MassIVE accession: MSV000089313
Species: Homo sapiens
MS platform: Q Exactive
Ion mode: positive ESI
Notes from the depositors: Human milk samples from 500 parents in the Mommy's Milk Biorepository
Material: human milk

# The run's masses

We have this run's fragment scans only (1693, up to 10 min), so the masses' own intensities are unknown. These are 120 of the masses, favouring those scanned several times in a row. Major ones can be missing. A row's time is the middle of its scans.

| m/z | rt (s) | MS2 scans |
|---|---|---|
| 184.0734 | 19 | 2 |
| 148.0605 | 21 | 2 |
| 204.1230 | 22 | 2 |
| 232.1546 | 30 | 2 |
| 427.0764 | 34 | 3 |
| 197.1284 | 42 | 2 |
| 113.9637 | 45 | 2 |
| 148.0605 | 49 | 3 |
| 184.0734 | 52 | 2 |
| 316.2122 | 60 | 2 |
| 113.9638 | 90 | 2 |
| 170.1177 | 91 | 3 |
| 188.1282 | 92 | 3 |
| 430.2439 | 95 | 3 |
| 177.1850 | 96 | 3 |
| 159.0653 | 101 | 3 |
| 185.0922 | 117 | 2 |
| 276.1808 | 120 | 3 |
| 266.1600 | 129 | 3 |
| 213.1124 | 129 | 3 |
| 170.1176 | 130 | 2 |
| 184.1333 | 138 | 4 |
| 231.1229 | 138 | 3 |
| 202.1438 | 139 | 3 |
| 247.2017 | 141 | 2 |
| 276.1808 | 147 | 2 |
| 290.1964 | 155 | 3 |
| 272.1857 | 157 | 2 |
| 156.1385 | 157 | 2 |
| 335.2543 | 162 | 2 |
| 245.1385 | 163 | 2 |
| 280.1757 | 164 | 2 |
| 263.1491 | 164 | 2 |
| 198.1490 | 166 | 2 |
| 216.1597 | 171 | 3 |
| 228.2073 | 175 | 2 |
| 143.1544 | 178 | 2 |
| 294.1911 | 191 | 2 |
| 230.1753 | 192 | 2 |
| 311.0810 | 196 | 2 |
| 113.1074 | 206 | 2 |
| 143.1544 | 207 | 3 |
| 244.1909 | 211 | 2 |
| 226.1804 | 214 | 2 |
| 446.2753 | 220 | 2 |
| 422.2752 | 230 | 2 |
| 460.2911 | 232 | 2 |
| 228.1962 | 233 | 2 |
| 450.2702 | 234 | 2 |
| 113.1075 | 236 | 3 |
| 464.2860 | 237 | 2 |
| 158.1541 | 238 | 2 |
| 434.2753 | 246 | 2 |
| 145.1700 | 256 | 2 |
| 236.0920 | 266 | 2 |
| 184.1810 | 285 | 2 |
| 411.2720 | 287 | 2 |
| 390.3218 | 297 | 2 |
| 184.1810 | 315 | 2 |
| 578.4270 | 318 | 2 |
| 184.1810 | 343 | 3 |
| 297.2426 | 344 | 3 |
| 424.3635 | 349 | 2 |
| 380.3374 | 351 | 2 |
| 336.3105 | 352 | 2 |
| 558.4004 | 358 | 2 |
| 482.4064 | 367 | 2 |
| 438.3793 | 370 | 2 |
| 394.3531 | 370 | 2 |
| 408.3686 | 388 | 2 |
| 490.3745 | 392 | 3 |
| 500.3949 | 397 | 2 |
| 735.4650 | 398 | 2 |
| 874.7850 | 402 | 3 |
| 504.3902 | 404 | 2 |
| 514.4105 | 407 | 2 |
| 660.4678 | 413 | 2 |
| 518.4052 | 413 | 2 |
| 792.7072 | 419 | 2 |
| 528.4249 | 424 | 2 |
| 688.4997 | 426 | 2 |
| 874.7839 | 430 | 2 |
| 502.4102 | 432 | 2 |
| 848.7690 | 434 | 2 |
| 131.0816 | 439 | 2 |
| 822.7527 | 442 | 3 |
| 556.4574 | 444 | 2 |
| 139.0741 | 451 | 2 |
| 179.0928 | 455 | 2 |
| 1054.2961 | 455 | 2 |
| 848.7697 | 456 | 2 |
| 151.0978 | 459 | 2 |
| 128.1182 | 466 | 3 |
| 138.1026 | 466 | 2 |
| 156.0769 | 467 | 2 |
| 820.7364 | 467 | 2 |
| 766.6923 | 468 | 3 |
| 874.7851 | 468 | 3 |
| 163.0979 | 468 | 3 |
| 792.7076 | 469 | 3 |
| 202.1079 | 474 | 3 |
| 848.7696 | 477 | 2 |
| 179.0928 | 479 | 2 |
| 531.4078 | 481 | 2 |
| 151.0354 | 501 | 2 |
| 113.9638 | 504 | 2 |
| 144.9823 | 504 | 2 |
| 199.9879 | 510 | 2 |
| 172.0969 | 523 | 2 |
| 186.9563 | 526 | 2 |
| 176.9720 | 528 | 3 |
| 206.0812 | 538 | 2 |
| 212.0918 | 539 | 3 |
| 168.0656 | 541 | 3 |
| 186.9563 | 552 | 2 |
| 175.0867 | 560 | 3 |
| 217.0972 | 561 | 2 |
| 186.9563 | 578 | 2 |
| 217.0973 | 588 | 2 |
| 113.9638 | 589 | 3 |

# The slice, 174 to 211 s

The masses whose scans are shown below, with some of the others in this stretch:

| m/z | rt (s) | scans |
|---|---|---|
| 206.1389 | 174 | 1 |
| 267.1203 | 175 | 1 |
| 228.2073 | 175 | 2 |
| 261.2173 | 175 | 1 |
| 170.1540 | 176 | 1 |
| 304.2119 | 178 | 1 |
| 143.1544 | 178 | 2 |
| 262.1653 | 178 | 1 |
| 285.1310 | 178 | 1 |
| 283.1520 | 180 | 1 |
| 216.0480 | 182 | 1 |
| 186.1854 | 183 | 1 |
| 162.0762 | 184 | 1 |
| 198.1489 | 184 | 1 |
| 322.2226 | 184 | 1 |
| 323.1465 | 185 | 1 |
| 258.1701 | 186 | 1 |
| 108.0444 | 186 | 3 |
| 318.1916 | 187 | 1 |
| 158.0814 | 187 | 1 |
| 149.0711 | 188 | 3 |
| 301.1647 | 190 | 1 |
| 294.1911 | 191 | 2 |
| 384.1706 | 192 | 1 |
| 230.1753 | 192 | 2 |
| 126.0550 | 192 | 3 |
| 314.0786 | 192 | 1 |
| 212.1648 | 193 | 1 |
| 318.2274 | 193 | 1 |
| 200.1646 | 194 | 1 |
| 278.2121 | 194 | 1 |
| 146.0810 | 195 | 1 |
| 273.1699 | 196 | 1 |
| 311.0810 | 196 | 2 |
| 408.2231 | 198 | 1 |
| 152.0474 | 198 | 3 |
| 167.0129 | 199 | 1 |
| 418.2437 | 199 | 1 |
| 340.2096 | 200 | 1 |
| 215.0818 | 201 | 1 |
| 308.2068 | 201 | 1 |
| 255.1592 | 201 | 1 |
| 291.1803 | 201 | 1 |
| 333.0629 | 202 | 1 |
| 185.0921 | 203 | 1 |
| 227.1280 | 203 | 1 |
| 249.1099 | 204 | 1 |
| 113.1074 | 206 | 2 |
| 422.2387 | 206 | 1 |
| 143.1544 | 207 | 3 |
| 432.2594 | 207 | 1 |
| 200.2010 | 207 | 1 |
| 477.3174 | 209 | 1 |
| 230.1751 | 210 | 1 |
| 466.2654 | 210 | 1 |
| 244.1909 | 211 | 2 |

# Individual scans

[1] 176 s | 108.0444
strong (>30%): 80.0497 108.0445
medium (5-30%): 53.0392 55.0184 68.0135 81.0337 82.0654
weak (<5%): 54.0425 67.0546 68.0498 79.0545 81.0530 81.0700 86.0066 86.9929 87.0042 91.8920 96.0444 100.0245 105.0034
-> The ion is C6H6NO+.
Ranked candidates:
3-amino-4-hydroxycyclohexa-2,5-dien-1-one, NC1=CC(=O)C=CC1O as [M+H-H2O]+ 18%
Pyridine-3-carbaldehyde, O=Cc1cccnc1 as [M+H]+ 5%
something else 77%
Fragment ions:
108.0445 C6H6NO+ precursor
81.0337 C5H5O+
80.0497 C5H6N+
68.0135 C3H2NO+
55.0184 C3H3O+
53.0392 C4H5+

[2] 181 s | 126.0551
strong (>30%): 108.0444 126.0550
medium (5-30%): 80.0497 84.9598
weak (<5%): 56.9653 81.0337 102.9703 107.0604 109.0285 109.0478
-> Likely formula C6H7NO2 ([M+H]+, ion C6H8NO2+). Class: Phenols.
Ranked candidates for C6H7NO2 [M+H]+:
4-aminobenzene-1,3-diol, Nc1ccc(O)cc1O 11%
4-Aminocatechol, Nc1ccc(O)c(O)c1 11%
3-aminobenzene-1,2-diol, Nc1cccc(O)c1O 7%
2-aminobenzene-1,3-diol, Nc1c(O)cccc1O 5%
aminohydroquinone, Nc1cc(O)ccc1O 4%
something else 62%
Fragment ions:
126.0550 C6H8NO2+ precursor
109.0285 C6H5O2+
108.0444 C6H6NO+
81.0337 C5H5O+
80.0497 C5H6N+

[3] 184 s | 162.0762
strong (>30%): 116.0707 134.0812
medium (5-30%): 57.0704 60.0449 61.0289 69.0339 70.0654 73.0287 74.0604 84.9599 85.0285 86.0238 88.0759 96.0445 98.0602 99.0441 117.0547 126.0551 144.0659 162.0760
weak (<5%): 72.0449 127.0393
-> The ion is C6H12NO4+.
Fragment ions:
162.0760 C6H12NO4+ precursor
144.0659 C6H10NO3+
134.0812 C5H12NO3+
127.0393 C6H7O3+
126.0551 C6H8NO2+
117.0547 C5H9O3+
116.0707 C5H10NO2+
99.0441 C5H7O2+
98.0602 C5H8NO+
96.0445 C5H6NO+
88.0759 C4H10NO+
86.0238 C3H4NO2+
85.0285 C4H5O2+
74.0604 C3H8NO+
73.0287 C3H5O2+
72.0449 C3H6NO+
70.0654 C4H8N+
69.0339 C4H5O+
61.0289 C2H5O2+
60.0449 C2H6NO+
57.0704 C4H9+

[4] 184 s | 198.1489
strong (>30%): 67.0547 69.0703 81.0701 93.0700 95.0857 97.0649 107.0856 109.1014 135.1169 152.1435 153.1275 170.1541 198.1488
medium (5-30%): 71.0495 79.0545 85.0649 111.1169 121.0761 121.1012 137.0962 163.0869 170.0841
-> Best ion formula, uncertain: C11H20NO2+.
Fragment ions:
198.1488 C11H20NO2+ precursor
170.1541 C10H20NO+
153.1275 C10H17O+
152.1435 C10H18N+
137.0962 C9H13O+
135.1169 C10H15+
121.1012 C9H13+
111.1169 C8H15+
109.1014 C8H13+
107.0856 C8H11+
97.0649 C6H9O+
95.0857 C7H11+
93.0700 C7H9+
85.0649 C5H9O+
81.0701 C6H9+
79.0545 C6H7+
71.0495 C4H7O+
69.0703 C5H9+
67.0547 C5H7+

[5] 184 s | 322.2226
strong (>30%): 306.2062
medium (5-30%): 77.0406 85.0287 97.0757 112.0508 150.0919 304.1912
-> By mass alone: 112.0508 C4H6N3O+, 97.0757 C5H9N2+, 85.0287 C4H5O2+.

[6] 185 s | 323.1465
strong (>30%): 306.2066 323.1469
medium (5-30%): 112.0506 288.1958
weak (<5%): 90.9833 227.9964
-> The ion is C15H24NaO6+. This ion alone may not settle the call.

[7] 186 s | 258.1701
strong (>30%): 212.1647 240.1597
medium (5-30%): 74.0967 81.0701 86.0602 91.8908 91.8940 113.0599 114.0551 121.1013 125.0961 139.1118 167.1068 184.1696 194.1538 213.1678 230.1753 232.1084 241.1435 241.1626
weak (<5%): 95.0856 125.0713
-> The ion is C13H24NO4+.
Fragment ions:
241.1435 C13H21O4+
240.1597 C13H22NO3+
230.1753 C12H24NO3+
212.1647 C12H22NO2+
194.1538 C12H20NO+
184.1696 C11H22NO+
167.1068 C10H15O2+
139.1118 C9H15O+
125.0961 C8H13O+
121.1013 C9H13+
114.0551 C5H8NO2+
113.0599 C6H9O2+
95.0856 C7H11+
86.0602 C4H8NO+
81.0701 C6H9+
74.0967 C4H12N+

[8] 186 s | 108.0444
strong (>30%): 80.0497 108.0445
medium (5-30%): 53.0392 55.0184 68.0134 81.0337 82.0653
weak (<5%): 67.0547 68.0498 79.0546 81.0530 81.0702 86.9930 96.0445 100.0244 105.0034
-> The ion is C6H6NO+.
Ranked candidates:
3-amino-4-hydroxycyclohexa-2,5-dien-1-one, NC1=CC(=O)C=CC1O as [M+H-H2O]+ 18%
Pyridine-3-carbaldehyde, O=Cc1cccnc1 as [M+H]+ 5%
something else 77%
Fragment ions:
108.0445 C6H6NO+ precursor
81.0337 C5H5O+
80.0497 C5H6N+
68.0134 C3H2NO+
55.0184 C3H3O+
53.0392 C4H5+

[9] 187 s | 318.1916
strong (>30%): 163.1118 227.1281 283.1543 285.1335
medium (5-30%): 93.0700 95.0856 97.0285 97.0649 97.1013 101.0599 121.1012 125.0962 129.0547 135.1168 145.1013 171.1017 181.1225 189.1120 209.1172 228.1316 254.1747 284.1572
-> Likely formula C15H24O6 ([M+NH4]+, ion C15H28NO6+).
Fragment ions:
283.1543 C15H23O5+
254.1747 C14H24NO3+
227.1281 C12H19O4+
209.1172 C12H17O3+
189.1120 C9H17O4+
181.1225 C11H17O2+
171.1017 C9H15O3+
163.1118 C11H15O+
145.1013 C11H13+
135.1168 C10H15+
129.0547 C6H9O3+
125.0962 C8H13O+
121.1012 C9H13+
101.0599 C5H9O2+
97.1013 C7H13+
97.0649 C6H9O+
97.0285 C5H5O2+
95.0856 C7H11+
93.0700 C7H9+

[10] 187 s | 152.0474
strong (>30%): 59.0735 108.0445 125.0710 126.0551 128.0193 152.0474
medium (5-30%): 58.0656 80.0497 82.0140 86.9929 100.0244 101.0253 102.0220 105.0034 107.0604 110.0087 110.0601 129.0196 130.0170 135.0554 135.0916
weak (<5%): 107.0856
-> By mass alone: 108.0445 C6H6NO+, 80.0497 C5H6N+, 58.0656 C3H8N+.

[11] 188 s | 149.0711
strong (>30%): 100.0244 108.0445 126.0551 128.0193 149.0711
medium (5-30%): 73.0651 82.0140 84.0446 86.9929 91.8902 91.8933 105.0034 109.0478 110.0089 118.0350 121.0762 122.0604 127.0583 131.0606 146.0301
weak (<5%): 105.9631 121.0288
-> Best ion formula, uncertain: C8H9N2O+. This scan alone may not settle the call. Much of the strong signal is not assigned to this ion.

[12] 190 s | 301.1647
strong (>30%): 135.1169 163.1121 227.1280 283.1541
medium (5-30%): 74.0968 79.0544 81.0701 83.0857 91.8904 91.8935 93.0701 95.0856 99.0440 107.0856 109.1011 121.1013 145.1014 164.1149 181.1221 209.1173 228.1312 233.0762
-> Elutes with scan 9, and the two masses fit one molecule, C15H24O6, as [M+NH4]+ there and [M+H]+ here. That would make the ion C15H25O6+.
Fragment ions:
283.1541 C15H23O5+
227.1280 C12H19O4+
209.1173 C12H17O3+
181.1221 C11H17O2+
163.1121 C11H15O+
145.1014 C11H13+
135.1169 C10H15+
121.1013 C9H13+
109.1011 C8H13+
107.0856 C8H11+
99.0440 C5H7O2+
95.0856 C7H11+
93.0701 C7H9+
83.0857 C6H11+
81.0701 C6H9+
79.0544 C6H7+

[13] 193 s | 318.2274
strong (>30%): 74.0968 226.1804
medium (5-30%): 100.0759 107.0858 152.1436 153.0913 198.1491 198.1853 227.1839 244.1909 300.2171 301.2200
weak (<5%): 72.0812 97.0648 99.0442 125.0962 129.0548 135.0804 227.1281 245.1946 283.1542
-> Likely formula C16H31NO5 ([M+H]+, ion C16H32NO5+).
Ranked candidates for C16H31NO5 [M+H]+:
CCN(CC)C(=O)CCCCCCCC(=O)OCC(O)CO (in silico) 11%
something else 89%
Fragment ions:
300.2171 C16H30NO4+
244.1909 C13H26NO3+
226.1804 C13H24NO2+
198.1853 C12H24NO+
198.1491 C11H20NO2+
153.0913 C9H13O2+
152.1436 C10H18N+
129.0548 C6H9O3+
125.0962 C8H13O+
107.0858 C8H11+
100.0759 C5H10NO+
74.0968 C4H12N+

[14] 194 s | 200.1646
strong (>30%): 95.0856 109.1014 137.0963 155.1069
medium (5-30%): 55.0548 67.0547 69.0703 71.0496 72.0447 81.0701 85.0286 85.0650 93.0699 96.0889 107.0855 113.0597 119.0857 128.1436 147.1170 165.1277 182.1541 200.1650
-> The ion is C11H22NO2+.
Fragment ions:
200.1650 C11H22NO2+ precursor
182.1541 C11H20NO+
165.1277 C11H17O+
155.1069 C9H15O2+
147.1170 C11H15+
137.0963 C9H13O+
119.0857 C9H11+
113.0597 C6H9O2+
109.1014 C8H13+
107.0855 C8H11+
95.0856 C7H11+
93.0699 C7H9+
85.0650 C5H9O+
85.0286 C4H5O2+
81.0701 C6H9+
71.0496 C4H7O+
69.0703 C5H9+
67.0547 C5H7+
55.0548 C4H7+

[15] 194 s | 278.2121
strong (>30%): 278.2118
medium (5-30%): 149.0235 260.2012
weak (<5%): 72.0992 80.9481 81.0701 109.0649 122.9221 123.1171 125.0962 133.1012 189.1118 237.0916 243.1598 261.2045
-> Best ion formula, uncertain: C17H28NO2+. This scan alone may not settle the call.
Fragment ions:
278.2118 C17H28NO2+ precursor
260.2012 C17H26NO+
133.1012 C10H13+
125.0962 C8H13O+
123.1171 C9H15+
109.0649 C7H9O+
81.0701 C6H9+

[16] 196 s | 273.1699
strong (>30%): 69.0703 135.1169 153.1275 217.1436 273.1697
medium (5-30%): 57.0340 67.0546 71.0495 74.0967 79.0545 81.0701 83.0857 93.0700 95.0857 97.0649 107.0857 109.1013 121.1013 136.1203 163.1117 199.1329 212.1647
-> Likely formula C14H24O5 ([M+H]+, ion C14H25O5+).
Fragment ions:
273.1697 C14H25O5+ precursor
217.1436 C11H21O4+
199.1329 C11H19O3+
163.1117 C11H15O+
153.1275 C10H17O+
135.1169 C10H15+
121.1013 C9H13+
109.1013 C8H13+
107.0857 C8H11+
97.0649 C6H9O+
95.0857 C7H11+
93.0700 C7H9+
83.0857 C6H11+
81.0701 C6H9+
79.0545 C6H7+
71.0495 C4H7O+
69.0703 C5H9+
67.0546 C5H7+
57.0340 C3H5O+

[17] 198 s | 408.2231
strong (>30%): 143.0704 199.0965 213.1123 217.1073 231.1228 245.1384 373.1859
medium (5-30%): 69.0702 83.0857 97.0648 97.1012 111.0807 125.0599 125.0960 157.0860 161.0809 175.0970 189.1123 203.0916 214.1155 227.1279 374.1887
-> Best ion formula, uncertain: C18H34NO9+.
Fragment ions:
373.1859 C18H29O8+
245.1384 C12H21O5+
231.1228 C11H19O5+
227.1279 C12H19O4+
217.1073 C10H17O5+
213.1123 C11H17O4+
203.0916 C9H15O5+
199.0965 C10H15O4+
189.1123 C9H17O4+
175.0970 C8H15O4+
161.0809 C7H13O4+
157.0860 C8H13O3+
143.0704 C7H11O3+
125.0960 C8H13O+
125.0599 C7H9O2+
111.0807 C7H11O+
97.1012 C7H13+
97.0648 C6H9O+
83.0857 C6H11+
69.0702 C5H9+

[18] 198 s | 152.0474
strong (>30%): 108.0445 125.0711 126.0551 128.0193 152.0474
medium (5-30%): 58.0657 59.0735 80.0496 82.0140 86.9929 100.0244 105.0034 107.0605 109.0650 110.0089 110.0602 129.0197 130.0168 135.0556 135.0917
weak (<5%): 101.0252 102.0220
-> By mass alone: 108.0445 C6H6NO+, 80.0496 C5H6N+, 58.0657 C3H8N+.

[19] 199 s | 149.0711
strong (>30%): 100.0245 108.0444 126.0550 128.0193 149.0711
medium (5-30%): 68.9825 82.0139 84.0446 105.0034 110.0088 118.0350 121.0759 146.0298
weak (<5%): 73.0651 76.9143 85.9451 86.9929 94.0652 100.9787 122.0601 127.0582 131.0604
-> Best ion formula, uncertain: C8H9N2O+. Much of the strong signal is not assigned to this ion.

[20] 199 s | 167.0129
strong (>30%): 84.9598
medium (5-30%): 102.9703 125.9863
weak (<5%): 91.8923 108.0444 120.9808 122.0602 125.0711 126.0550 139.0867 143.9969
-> Likely calcium adduct ion: CaC5H7N2O2+.

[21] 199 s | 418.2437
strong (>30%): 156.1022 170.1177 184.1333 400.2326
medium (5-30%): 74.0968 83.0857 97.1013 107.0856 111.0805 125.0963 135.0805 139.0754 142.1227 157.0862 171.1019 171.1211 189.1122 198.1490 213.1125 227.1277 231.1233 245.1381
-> The ion is C20H36NO8+.
Fragment ions:
400.2326 C20H34NO7+
245.1381 C12H21O5+
231.1233 C11H19O5+
227.1277 C12H19O4+
213.1125 C11H17O4+
198.1490 C11H20NO2+
189.1122 C9H17O4+
184.1333 C10H18NO2+
171.1019 C9H15O3+
170.1177 C9H16NO2+
157.0862 C8H13O3+
156.1022 C8H14NO2+
142.1227 C8H16NO+
139.0754 C8H11O2+
135.0805 C9H11O+
125.0963 C8H13O+
111.0805 C7H11O+
107.0856 C8H11+
97.1013 C7H13+
83.0857 C6H11+
74.0968 C4H12N+

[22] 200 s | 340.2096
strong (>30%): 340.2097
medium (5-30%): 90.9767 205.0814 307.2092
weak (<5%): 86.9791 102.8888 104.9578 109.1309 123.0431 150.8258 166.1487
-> The ion is C16H31NNaO5+. This ion alone may not settle the call.

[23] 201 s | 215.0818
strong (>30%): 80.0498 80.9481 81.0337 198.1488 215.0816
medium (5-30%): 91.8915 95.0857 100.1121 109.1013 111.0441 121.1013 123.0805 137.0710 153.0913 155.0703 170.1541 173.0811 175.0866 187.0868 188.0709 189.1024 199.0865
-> The ion is C12H11N2O2+. This scan alone may not settle the call.

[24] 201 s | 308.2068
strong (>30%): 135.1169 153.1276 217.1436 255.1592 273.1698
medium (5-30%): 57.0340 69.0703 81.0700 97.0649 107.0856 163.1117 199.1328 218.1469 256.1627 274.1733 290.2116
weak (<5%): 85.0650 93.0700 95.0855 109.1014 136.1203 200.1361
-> Tentatively the lipid MG 11:1;O2 (C14H26O6, [M+NH4]+).
Fragment ions:
273.1698 C14H25O5+
255.1592 C14H23O4+
217.1436 C11H21O4+
199.1328 C11H19O3+
163.1117 C11H15O+
153.1276 C10H17O+
135.1169 C10H15+
107.0856 C8H11+
97.0649 C6H9O+
93.0700 C7H9+
81.0700 C6H9+
69.0703 C5H9+
57.0340 C3H5O+

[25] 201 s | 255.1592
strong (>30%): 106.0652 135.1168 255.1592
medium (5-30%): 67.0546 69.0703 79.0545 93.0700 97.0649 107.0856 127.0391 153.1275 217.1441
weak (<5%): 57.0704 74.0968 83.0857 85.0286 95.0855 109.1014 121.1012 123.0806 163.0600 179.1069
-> Appears at about the same time as scan 24, and together they fit one molecule, C14H26O6, as [M+NH4]+ there and [M+H-2H2O]+ here. That would make the ion C14H23O4+.

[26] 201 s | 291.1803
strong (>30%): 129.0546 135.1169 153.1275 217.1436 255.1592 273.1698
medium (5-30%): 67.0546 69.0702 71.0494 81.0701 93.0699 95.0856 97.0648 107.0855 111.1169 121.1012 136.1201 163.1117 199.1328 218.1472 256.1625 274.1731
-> Appears at about the same time as scan 24, and together they fit one molecule, C14H26O6, as [M+NH4]+ there and [M+H]+ here. Tentatively the lipid MG 11:1;O2 (C14H26O6, [M+H]+).
Fragment ions:
273.1698 C14H25O5+
255.1592 C14H23O4+
217.1436 C11H21O4+
199.1328 C11H19O3+
163.1117 C11H15O+
153.1275 C10H17O+
135.1169 C10H15+
129.0546 C6H9O3+
121.1012 C9H13+
111.1169 C8H15+
107.0855 C8H11+
97.0648 C6H9O+
95.0856 C7H11+
93.0699 C7H9+
81.0701 C6H9+
71.0494 C4H7O+
69.0702 C5H9+
67.0546 C5H7+

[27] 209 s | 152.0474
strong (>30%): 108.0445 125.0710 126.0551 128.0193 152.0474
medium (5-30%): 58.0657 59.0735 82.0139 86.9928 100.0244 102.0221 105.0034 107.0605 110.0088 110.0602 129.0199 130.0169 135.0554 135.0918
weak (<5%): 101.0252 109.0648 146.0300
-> By mass alone: 108.0445 C6H6NO+.

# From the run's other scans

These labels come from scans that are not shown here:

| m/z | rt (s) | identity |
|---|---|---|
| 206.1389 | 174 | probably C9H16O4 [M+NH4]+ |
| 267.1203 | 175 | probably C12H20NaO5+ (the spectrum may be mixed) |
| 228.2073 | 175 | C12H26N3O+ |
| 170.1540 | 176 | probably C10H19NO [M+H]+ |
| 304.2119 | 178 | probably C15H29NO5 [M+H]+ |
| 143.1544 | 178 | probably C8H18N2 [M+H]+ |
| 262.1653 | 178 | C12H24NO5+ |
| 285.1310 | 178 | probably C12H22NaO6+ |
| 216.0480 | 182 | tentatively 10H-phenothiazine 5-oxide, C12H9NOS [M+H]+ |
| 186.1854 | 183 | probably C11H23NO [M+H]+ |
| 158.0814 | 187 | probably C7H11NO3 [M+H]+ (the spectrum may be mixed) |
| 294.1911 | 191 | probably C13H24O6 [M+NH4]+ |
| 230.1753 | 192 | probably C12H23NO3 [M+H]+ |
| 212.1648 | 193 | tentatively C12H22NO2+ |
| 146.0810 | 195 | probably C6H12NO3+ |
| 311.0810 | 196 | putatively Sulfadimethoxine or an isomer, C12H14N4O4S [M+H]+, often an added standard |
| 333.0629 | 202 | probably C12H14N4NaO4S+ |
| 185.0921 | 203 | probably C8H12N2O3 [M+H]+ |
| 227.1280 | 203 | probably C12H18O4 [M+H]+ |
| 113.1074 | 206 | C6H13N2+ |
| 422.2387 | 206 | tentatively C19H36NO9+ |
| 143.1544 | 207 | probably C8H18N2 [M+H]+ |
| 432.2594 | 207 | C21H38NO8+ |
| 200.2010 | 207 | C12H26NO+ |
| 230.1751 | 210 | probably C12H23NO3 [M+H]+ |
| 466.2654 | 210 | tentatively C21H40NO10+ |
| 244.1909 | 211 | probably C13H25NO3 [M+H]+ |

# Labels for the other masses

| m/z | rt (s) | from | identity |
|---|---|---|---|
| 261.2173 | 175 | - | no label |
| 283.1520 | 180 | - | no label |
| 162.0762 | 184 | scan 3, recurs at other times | C6H12NO4+ (perhaps background, or a peak's tail) |
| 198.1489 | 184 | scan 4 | tentatively C11H20NO2+ |
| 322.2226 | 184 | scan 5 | no label |
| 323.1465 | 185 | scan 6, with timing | probably [M+Na]+ of the molecule that gives 301.1647 (C15H24O6) |
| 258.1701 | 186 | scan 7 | C13H24NO4+ |
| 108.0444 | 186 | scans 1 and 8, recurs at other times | C6H6NO+ (perhaps background, or a peak's tail) |
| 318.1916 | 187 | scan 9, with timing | probably [M+NH4]+ of the molecule that gives 301.1647 (C15H24O6) |
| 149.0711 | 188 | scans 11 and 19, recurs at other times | tentatively C8H9N2O+ (the spectrum may be mixed) (perhaps background, or a peak's tail) |
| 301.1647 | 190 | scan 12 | probably C15H24O6 [M+H]+ |
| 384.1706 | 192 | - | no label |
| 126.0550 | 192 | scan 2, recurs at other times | probably C6H7NO2 [M+H]+ (perhaps background, or a peak's tail) |
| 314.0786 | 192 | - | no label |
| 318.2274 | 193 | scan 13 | probably C16H31NO5 [M+H]+ |
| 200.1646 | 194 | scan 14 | C11H22NO2+ |
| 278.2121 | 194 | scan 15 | tentatively C17H28NO2+ |
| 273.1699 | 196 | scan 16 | probably C14H24O5 [M+H]+ |
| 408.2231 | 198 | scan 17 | tentatively C18H34NO9+ |
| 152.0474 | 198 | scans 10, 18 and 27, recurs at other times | no label (perhaps background, or a peak's tail) |
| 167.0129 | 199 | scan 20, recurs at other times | probably a calcium adduct ion (perhaps background, or a peak's tail) |
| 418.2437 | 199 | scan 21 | C20H36NO8+ |
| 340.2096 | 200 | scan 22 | probably C16H31NNaO5+ |
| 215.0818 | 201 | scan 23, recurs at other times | probably C12H11N2O2+ (perhaps background, or a peak's tail) |
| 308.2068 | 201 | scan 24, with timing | probably [M+NH4]+ of the molecule that gives 291.1803 (tentatively MG 11:1;O2) |
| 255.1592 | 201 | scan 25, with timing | probably [M+H-2H2O]+ of the molecule that gives 291.1803 (tentatively MG 11:1;O2) |
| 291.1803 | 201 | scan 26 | tentatively MG 11:1;O2, C14H26O6 [M+H]+ |
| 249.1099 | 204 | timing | probably [M+Na]+ of the molecule that gives 227.1280 (C12H18O4) |
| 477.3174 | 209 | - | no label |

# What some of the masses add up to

- At 190 s, 3 masses probably come from one molecule, C15H24O6: 301.1647 [M+H]+, 323.1465 [M+Na]+ and 318.1916 [M+NH4]+.
- At 201 s, 3 masses probably come from one molecule, tentatively MG 11:1;O2 (C14H26O6): 291.1803 [M+H]+, 308.2068 [M+NH4]+ and 255.1592 [M+H-2H2O]+.
- At 203 s, 2 masses probably come from one molecule, C12H18O4: 227.1280 [M+H]+ and 249.1099 [M+Na]+.